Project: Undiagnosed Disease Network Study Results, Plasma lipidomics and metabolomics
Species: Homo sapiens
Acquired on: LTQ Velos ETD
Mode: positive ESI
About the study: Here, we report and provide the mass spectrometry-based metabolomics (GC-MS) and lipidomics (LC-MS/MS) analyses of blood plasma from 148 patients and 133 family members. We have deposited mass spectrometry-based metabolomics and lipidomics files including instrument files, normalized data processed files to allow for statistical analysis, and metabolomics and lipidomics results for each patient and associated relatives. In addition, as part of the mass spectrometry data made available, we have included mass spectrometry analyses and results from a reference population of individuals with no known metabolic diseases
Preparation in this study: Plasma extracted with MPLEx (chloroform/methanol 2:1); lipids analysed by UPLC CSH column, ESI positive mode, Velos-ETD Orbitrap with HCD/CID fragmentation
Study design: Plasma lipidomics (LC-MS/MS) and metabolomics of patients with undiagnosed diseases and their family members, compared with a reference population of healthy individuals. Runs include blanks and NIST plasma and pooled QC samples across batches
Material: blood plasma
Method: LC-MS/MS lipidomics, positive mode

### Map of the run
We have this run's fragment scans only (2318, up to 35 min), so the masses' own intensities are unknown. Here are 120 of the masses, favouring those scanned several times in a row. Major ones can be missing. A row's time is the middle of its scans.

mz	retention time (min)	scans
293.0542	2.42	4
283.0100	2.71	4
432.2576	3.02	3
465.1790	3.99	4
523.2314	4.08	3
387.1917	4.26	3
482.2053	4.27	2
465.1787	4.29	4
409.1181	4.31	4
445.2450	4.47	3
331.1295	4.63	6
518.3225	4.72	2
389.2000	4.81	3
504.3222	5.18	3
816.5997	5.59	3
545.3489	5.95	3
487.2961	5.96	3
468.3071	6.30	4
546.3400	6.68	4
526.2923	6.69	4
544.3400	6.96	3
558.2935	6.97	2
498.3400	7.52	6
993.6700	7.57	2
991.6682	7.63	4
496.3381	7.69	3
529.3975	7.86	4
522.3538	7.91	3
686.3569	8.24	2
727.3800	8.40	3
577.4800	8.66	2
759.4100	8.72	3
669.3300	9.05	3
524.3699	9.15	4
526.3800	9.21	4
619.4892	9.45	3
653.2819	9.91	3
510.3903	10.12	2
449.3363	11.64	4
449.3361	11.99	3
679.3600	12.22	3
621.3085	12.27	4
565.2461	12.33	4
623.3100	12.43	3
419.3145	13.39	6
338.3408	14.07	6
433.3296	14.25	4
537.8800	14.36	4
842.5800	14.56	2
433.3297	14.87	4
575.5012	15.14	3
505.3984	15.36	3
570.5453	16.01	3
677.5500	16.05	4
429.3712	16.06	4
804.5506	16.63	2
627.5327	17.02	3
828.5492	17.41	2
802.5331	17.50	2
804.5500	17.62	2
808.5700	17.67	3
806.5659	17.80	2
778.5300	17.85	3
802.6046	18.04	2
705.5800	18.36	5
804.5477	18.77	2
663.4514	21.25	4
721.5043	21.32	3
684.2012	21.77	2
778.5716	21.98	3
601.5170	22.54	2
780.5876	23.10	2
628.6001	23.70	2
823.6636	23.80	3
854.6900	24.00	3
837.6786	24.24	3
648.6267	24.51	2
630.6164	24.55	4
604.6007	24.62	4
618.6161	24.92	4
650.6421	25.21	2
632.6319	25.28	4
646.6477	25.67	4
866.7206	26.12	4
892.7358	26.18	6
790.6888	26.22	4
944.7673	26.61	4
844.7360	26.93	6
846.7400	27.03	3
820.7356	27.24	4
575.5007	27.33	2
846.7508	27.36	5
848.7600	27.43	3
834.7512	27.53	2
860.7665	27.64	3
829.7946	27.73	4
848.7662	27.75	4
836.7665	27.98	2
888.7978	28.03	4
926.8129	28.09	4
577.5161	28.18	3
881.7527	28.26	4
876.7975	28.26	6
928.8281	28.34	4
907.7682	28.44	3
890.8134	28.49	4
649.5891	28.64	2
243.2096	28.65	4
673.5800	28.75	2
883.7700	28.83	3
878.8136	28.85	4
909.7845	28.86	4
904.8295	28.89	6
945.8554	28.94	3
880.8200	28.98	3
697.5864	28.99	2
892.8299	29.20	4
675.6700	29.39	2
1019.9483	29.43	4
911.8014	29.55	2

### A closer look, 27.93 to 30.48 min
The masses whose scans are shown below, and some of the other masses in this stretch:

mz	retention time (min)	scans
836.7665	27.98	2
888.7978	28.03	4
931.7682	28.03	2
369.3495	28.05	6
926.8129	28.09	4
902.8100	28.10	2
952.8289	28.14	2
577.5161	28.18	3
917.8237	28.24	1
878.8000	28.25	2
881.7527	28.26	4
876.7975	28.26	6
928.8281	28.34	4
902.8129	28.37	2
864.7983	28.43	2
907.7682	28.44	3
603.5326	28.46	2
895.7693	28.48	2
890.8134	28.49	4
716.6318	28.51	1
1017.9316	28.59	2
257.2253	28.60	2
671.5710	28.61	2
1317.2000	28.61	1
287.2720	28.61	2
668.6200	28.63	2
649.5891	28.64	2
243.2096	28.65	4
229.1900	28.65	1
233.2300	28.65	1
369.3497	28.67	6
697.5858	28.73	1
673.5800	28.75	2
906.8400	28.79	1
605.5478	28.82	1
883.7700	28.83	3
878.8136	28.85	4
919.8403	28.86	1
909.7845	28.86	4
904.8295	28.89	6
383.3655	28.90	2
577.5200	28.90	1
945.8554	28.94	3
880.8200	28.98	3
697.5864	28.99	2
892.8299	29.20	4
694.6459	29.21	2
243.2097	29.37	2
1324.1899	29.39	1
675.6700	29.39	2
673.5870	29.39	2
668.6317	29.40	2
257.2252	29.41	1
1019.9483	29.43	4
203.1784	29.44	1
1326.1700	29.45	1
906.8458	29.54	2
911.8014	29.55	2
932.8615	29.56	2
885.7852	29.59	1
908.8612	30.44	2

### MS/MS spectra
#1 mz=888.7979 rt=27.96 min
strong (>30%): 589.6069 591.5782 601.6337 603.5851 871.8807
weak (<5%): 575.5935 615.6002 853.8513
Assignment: Tentative composition C56H106NO6+. Much of the strong signal is not assigned to this ion.

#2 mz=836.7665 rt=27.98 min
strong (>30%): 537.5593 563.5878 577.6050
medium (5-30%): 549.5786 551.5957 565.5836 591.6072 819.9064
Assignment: Tentative composition C52H102NO6+. This scan alone may not settle the call.

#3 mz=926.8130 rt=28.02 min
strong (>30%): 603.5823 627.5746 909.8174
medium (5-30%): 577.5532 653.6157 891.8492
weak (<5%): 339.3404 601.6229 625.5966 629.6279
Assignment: Tentative composition C59H108NO6+. This scan alone may not settle the call.

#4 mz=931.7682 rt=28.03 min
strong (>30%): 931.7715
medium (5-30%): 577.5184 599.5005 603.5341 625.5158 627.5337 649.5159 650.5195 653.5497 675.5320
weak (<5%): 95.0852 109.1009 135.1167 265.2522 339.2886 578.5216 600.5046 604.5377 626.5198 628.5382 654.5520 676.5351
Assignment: Likely formula C59H104O6 ([M+Na]+, ion C59H104NaO6+). Class: Glycerolipids.
Peaks: 931.7715 C59H104NaO6+ precursor; 675.5320 C43H72NaO4+; 653.5497 C43H73O4+; 627.5337 C41H71O4+; 603.5341 C39H71O4+; 577.5184 C37H69O4+; 339.2886 C21H39O3+; 265.2522 C18H33O+; 135.1167 C10H15+; 109.1009 C8H13+; 95.0852 C7H11+

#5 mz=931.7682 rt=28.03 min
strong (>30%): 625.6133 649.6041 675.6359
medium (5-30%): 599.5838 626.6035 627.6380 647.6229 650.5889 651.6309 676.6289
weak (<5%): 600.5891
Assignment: The ion is C59H104NaO6+. This scan alone may not settle the call.

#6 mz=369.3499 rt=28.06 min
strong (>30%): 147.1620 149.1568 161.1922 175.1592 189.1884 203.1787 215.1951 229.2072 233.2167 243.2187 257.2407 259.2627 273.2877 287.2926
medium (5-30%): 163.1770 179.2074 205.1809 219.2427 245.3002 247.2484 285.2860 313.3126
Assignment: Tentative composition C27H45+. This scan alone may not settle the call. Much of the strong signal is not assigned to this ion.

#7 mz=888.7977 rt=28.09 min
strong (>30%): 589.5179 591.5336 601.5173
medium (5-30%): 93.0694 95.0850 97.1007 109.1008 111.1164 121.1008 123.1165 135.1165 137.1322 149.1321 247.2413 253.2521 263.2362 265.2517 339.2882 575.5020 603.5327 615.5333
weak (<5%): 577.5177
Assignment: [M+NH4]+ of TG 53:3, C56H102O6 (rule-based lipid annotation). Sum composition; the individual chains are not resolved.
Peaks: 615.5333 C40H71O4+; 603.5327 C39H71O4+; 601.5173 C39H69O4+; 591.5336 C38H71O4+; 589.5179 C38H69O4+; 577.5177 C37H69O4+; 575.5020 C37H67O4+; 339.2882 C21H39O3+; 265.2517 C18H33O+; 263.2362 C18H31O+; 253.2521 C17H33O+; 247.2413 C18H31+; 149.1321 C11H17+; 137.1322 C10H17+; 135.1165 C10H15+; 123.1165 C9H15+; 121.1008 C9H13+; 111.1164 C8H15+; 109.1008 C8H13+; 97.1007 C7H13+; 95.0850 C7H11+; 93.0694 C7H9+

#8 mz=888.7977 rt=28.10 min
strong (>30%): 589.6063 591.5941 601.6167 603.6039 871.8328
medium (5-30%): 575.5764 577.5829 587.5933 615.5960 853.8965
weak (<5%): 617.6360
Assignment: Tentative composition C56H106NO6+.
Peaks: 615.5960 C41H77NO2+•; 603.6039 C41H79O2+; 575.5764 C39H75O2+

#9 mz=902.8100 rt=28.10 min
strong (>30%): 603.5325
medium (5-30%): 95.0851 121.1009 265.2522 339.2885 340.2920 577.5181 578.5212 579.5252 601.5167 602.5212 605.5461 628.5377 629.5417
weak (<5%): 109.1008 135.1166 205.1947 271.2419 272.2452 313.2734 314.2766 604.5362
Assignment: Lipid: TG 54:3 (C57H104O6, [M+NH4]+).
Peaks: 605.5461 C39H73O4+; 603.5325 C39H71O4+; 601.5167 C39H69O4+; 577.5181 C37H69O4+; 339.2885 C21H39O3+; 313.2734 C19H37O3+; 265.2522 C18H33O+; 135.1166 C10H15+; 121.1009 C9H13+; 109.1008 C8H13+; 95.0851 C7H11+

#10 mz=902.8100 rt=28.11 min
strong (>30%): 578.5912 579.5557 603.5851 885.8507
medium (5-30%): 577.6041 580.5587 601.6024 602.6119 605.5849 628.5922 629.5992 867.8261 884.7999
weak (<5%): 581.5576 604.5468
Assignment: Tentative composition C57H108NO6+. This scan alone may not settle the call.

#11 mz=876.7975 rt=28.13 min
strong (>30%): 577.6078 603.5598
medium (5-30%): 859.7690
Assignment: Tentative composition C55H106NO6+.

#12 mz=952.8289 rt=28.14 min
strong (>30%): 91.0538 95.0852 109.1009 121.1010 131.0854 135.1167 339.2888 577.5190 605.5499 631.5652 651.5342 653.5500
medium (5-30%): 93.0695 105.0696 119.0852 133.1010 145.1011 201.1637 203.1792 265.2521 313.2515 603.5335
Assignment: Level 3: TG 58:6 | C61H106O6 | [M+NH4]+.
Peaks: 653.5500 C43H73O4+; 651.5342 C43H71O4+; 631.5652 C41H75O4+; 605.5499 C39H73O4+; 603.5335 C39H71O4+; 577.5190 C37H69O4+; 339.2888 C21H39O3+; 313.2515 C22H33O+; 265.2521 C18H33O+; 203.1792 C15H23+; 201.1637 C15H21+; 145.1011 C11H13+; 135.1167 C10H15+; 133.1010 C10H13+; 131.0854 C10H11+; 121.1010 C9H13+; 119.0852 C9H11+; 109.1009 C8H13+; 105.0696 C8H9+; 95.0852 C7H11+; 93.0695 C7H9+; 91.0538 C7H7+

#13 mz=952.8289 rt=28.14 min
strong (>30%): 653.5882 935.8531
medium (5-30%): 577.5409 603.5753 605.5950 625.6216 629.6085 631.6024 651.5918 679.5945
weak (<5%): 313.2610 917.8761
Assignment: Tentative composition C61H110NO6+.

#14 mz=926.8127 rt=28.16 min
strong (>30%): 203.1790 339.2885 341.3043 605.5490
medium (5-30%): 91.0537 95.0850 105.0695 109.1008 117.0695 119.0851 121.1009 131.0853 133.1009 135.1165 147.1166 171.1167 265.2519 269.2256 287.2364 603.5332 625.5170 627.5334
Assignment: Appears at about the same time as scan 4, and the two masses fit one molecule, C59H104O6, as [M+Na]+ there and [M+NH4]+ here. Lipid: TG 56:5 (C59H104O6, [M+NH4]+).
Peaks: 627.5334 C41H71O4+; 625.5170 C41H69O4+; 605.5490 C39H73O4+; 603.5332 C39H71O4+; 341.3043 C21H41O3+; 339.2885 C21H39O3+; 287.2364 C20H31O+; 269.2256 C20H29+; 265.2519 C18H33O+; 203.1790 C15H23+; 171.1167 C13H15+; 147.1166 C11H15+; 135.1165 C10H15+; 133.1009 C10H13+; 131.0853 C10H11+; 121.1009 C9H13+; 119.0851 C9H11+; 117.0695 C9H9+; 109.1008 C8H13+; 105.0695 C8H9+; 95.0850 C7H11+; 91.0537 C7H7+

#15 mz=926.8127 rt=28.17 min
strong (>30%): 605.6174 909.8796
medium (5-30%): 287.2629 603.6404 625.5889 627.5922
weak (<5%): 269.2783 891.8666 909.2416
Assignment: Elutes with scan 4, and together they fit one molecule, C59H104O6, as [M+Na]+ there and [M+NH4]+ here. The ion is then C59H108NO6+.

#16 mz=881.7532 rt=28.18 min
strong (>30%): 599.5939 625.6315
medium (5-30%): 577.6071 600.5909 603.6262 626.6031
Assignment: Likely formula C55H102O6 ([M+Na]+, ion C55H102NaO6+). Class: Glycerolipids. This scan alone may not settle the call.
Peaks: 599.5939 C38H79O4+

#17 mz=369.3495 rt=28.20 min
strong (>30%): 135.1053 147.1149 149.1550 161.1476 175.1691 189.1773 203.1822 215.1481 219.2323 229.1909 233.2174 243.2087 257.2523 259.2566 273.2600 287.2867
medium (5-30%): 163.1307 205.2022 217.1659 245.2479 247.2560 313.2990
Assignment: Tentative composition C27H45+. This scan alone may not settle the call. Much of the strong signal is not assigned to this ion.

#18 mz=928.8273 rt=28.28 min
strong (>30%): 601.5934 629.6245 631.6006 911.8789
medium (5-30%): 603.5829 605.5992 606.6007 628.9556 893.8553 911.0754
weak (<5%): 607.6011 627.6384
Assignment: The ion is C59H110NO6+. This scan alone may not settle the call.

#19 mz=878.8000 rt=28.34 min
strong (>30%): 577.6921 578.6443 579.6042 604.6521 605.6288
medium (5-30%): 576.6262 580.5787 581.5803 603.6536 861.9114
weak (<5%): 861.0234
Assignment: Tentative composition C55H106NO6+. What was isolated is the M+2 isotope of that ion.

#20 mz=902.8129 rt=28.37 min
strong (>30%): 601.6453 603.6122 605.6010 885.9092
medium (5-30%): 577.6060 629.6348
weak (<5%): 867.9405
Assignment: Tentative composition C57H108NO6+.

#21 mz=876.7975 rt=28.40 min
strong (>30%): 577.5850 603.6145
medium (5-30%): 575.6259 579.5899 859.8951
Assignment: This mass peaks at the same time as that of scan 16, and the two masses fit one molecule, C55H102O6, as [M+Na]+ there and [M+NH4]+ here. So this ion is probably C55H106NO6+.

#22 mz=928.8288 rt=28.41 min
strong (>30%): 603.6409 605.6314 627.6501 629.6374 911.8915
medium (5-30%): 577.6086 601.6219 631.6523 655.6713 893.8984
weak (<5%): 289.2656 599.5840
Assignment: Tentative composition C59H110NO6+.

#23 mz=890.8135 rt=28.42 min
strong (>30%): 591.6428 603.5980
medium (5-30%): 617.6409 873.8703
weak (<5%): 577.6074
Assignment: Tentative composition C56H108NO6+.
Peaks: 591.6428 C41H83O+

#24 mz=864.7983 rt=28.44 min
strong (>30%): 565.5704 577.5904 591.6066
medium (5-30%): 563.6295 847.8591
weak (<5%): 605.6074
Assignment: The ion is C54H106NO6+. Class: Glycerolipids. This scan alone may not settle the call.
Peaks: 591.6066 C40H79O2+; 577.5904 C39H77O2+

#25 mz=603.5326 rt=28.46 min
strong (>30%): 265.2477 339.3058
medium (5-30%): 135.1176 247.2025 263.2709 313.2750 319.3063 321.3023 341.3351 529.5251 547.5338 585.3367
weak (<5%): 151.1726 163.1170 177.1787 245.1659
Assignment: Tentative composition C39H71O4+.

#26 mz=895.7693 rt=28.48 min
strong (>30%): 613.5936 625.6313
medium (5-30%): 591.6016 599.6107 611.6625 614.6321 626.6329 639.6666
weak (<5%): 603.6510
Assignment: The ion is C56H104NaO6+. This scan alone may not settle the call.

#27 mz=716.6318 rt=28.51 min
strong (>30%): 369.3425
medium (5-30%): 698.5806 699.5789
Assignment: Tentative composition C49H82NO2+.

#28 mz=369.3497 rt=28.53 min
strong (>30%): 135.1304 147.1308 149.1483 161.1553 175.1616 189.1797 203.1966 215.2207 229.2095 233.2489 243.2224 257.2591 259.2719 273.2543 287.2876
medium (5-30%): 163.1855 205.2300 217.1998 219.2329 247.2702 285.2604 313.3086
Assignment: The ion is C27H45+. This scan alone may not settle the call. Much of the strong signal is not assigned to this ion.

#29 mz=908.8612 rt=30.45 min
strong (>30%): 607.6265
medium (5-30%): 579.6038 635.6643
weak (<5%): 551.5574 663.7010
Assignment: The ion is C57H114NO6+. Class: Glycerolipids.
Peaks: 663.7010 C45H91O2+; 579.6038 C39H79O2+

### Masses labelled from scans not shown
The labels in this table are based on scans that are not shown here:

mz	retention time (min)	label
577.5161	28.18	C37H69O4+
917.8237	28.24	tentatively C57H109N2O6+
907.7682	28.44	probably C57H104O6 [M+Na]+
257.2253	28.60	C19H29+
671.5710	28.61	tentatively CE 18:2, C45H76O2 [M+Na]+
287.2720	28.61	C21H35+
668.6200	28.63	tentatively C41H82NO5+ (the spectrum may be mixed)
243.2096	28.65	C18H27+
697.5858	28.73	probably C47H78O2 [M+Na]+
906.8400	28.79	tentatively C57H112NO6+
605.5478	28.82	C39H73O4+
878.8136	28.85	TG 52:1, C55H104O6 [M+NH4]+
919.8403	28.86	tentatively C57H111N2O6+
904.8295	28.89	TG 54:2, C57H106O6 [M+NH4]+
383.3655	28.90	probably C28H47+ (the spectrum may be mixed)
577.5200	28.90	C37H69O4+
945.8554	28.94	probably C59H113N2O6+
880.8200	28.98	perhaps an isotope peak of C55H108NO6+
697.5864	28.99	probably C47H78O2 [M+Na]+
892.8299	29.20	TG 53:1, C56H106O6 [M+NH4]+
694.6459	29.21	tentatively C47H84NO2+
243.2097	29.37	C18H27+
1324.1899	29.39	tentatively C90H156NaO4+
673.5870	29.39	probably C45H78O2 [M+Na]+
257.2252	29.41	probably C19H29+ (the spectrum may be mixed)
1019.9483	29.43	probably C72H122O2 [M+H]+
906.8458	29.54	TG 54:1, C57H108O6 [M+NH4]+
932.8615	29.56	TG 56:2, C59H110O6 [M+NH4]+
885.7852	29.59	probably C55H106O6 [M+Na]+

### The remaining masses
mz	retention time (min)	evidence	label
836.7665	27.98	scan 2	tentatively C52H102NO6+
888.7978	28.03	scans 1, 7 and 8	TG 53:3, C56H102O6 [M+NH4]+
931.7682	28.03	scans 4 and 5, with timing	probably [M+Na]+ of the molecule that gives 926.8129 (TG 56:5)
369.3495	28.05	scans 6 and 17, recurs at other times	tentatively C27H45+ (the spectrum may be mixed) (perhaps background, or a peak's tail)
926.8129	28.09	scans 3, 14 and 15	TG 56:5, C59H104O6 [M+NH4]+
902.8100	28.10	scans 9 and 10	TG 54:3, C57H104O6 [M+NH4]+
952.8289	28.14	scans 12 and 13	TG 58:6, C61H106O6 [M+NH4]+
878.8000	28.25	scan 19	perhaps an isotope peak of C55H106NO6+
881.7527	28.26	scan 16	probably C55H102O6 [M+Na]+
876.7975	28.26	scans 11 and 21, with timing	probably [M+NH4]+ of the molecule that gives 881.7527 (C55H102O6)
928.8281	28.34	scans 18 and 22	probably C59H110NO6+
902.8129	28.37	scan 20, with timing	probably [M+NH4]+ of the molecule that gives 907.7682 (C57H104O6)
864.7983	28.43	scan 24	probably C54H106NO6+
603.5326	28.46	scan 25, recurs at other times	tentatively C39H71O4+ (perhaps background, or a peak's tail)
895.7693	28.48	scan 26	probably C56H104NaO6+
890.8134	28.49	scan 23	tentatively C56H108NO6+
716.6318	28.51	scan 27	tentatively C49H82NO2+
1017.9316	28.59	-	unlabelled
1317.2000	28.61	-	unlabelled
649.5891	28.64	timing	probably [M+H]+ of the molecule that gives 671.5710 (tentatively CE 18:2)
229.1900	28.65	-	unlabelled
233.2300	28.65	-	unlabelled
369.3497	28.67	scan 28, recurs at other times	probably C27H45+ (the spectrum may be mixed) (perhaps background, or a peak's tail)
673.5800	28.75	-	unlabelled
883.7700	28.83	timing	probably [M+Na]+ of the molecule that gives 878.8136 (TG 52:1)
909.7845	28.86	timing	probably [M+Na]+ of the molecule that gives 904.8295 (TG 54:2)
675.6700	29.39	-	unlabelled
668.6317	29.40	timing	probably [M+NH4]+ of the molecule that gives 673.5870 (C45H78O2)
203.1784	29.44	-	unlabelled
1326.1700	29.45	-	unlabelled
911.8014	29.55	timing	probably [M+Na]+ of the molecule that gives 906.8458 (TG 54:1)
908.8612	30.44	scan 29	C57H114NO6+

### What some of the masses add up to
- At 28.09 min, 2 masses probably come from one molecule, TG 56:5 (C59H104O6): 926.8129 [M+NH4]+ and 931.7682 [M+Na]+.
- At 28.26 min, 2 masses probably come from one molecule, C55H102O6: 881.7527 [M+Na]+ and 876.7975 [M+NH4]+.
- At 28.44 min, 2 masses probably come from one molecule, C57H104O6: 907.7682 [M+Na]+ and 902.8129 [M+NH4]+.
- At 28.61 min, 2 masses probably come from one molecule, tentatively CE 18:2 (C45H76O2): 671.5710 [M+Na]+ and 649.5891 [M+H]+.
- At 28.85 min, 2 masses probably come from one molecule, TG 52:1 (C55H104O6): 878.8136 [M+NH4]+ and 883.7700 [M+Na]+.
- At 28.89 min, 2 masses probably come from one molecule, TG 54:2 (C57H106O6): 904.8295 [M+NH4]+ and 909.7845 [M+Na]+.
- At 29.39 min, 2 masses probably come from one molecule, C45H78O2: 673.5870 [M+Na]+ and 668.6317 [M+NH4]+.
- At 29.54 min, 2 masses probably come from one molecule, TG 54:1 (C57H108O6): 906.8458 [M+NH4]+ and 911.8014 [M+Na]+.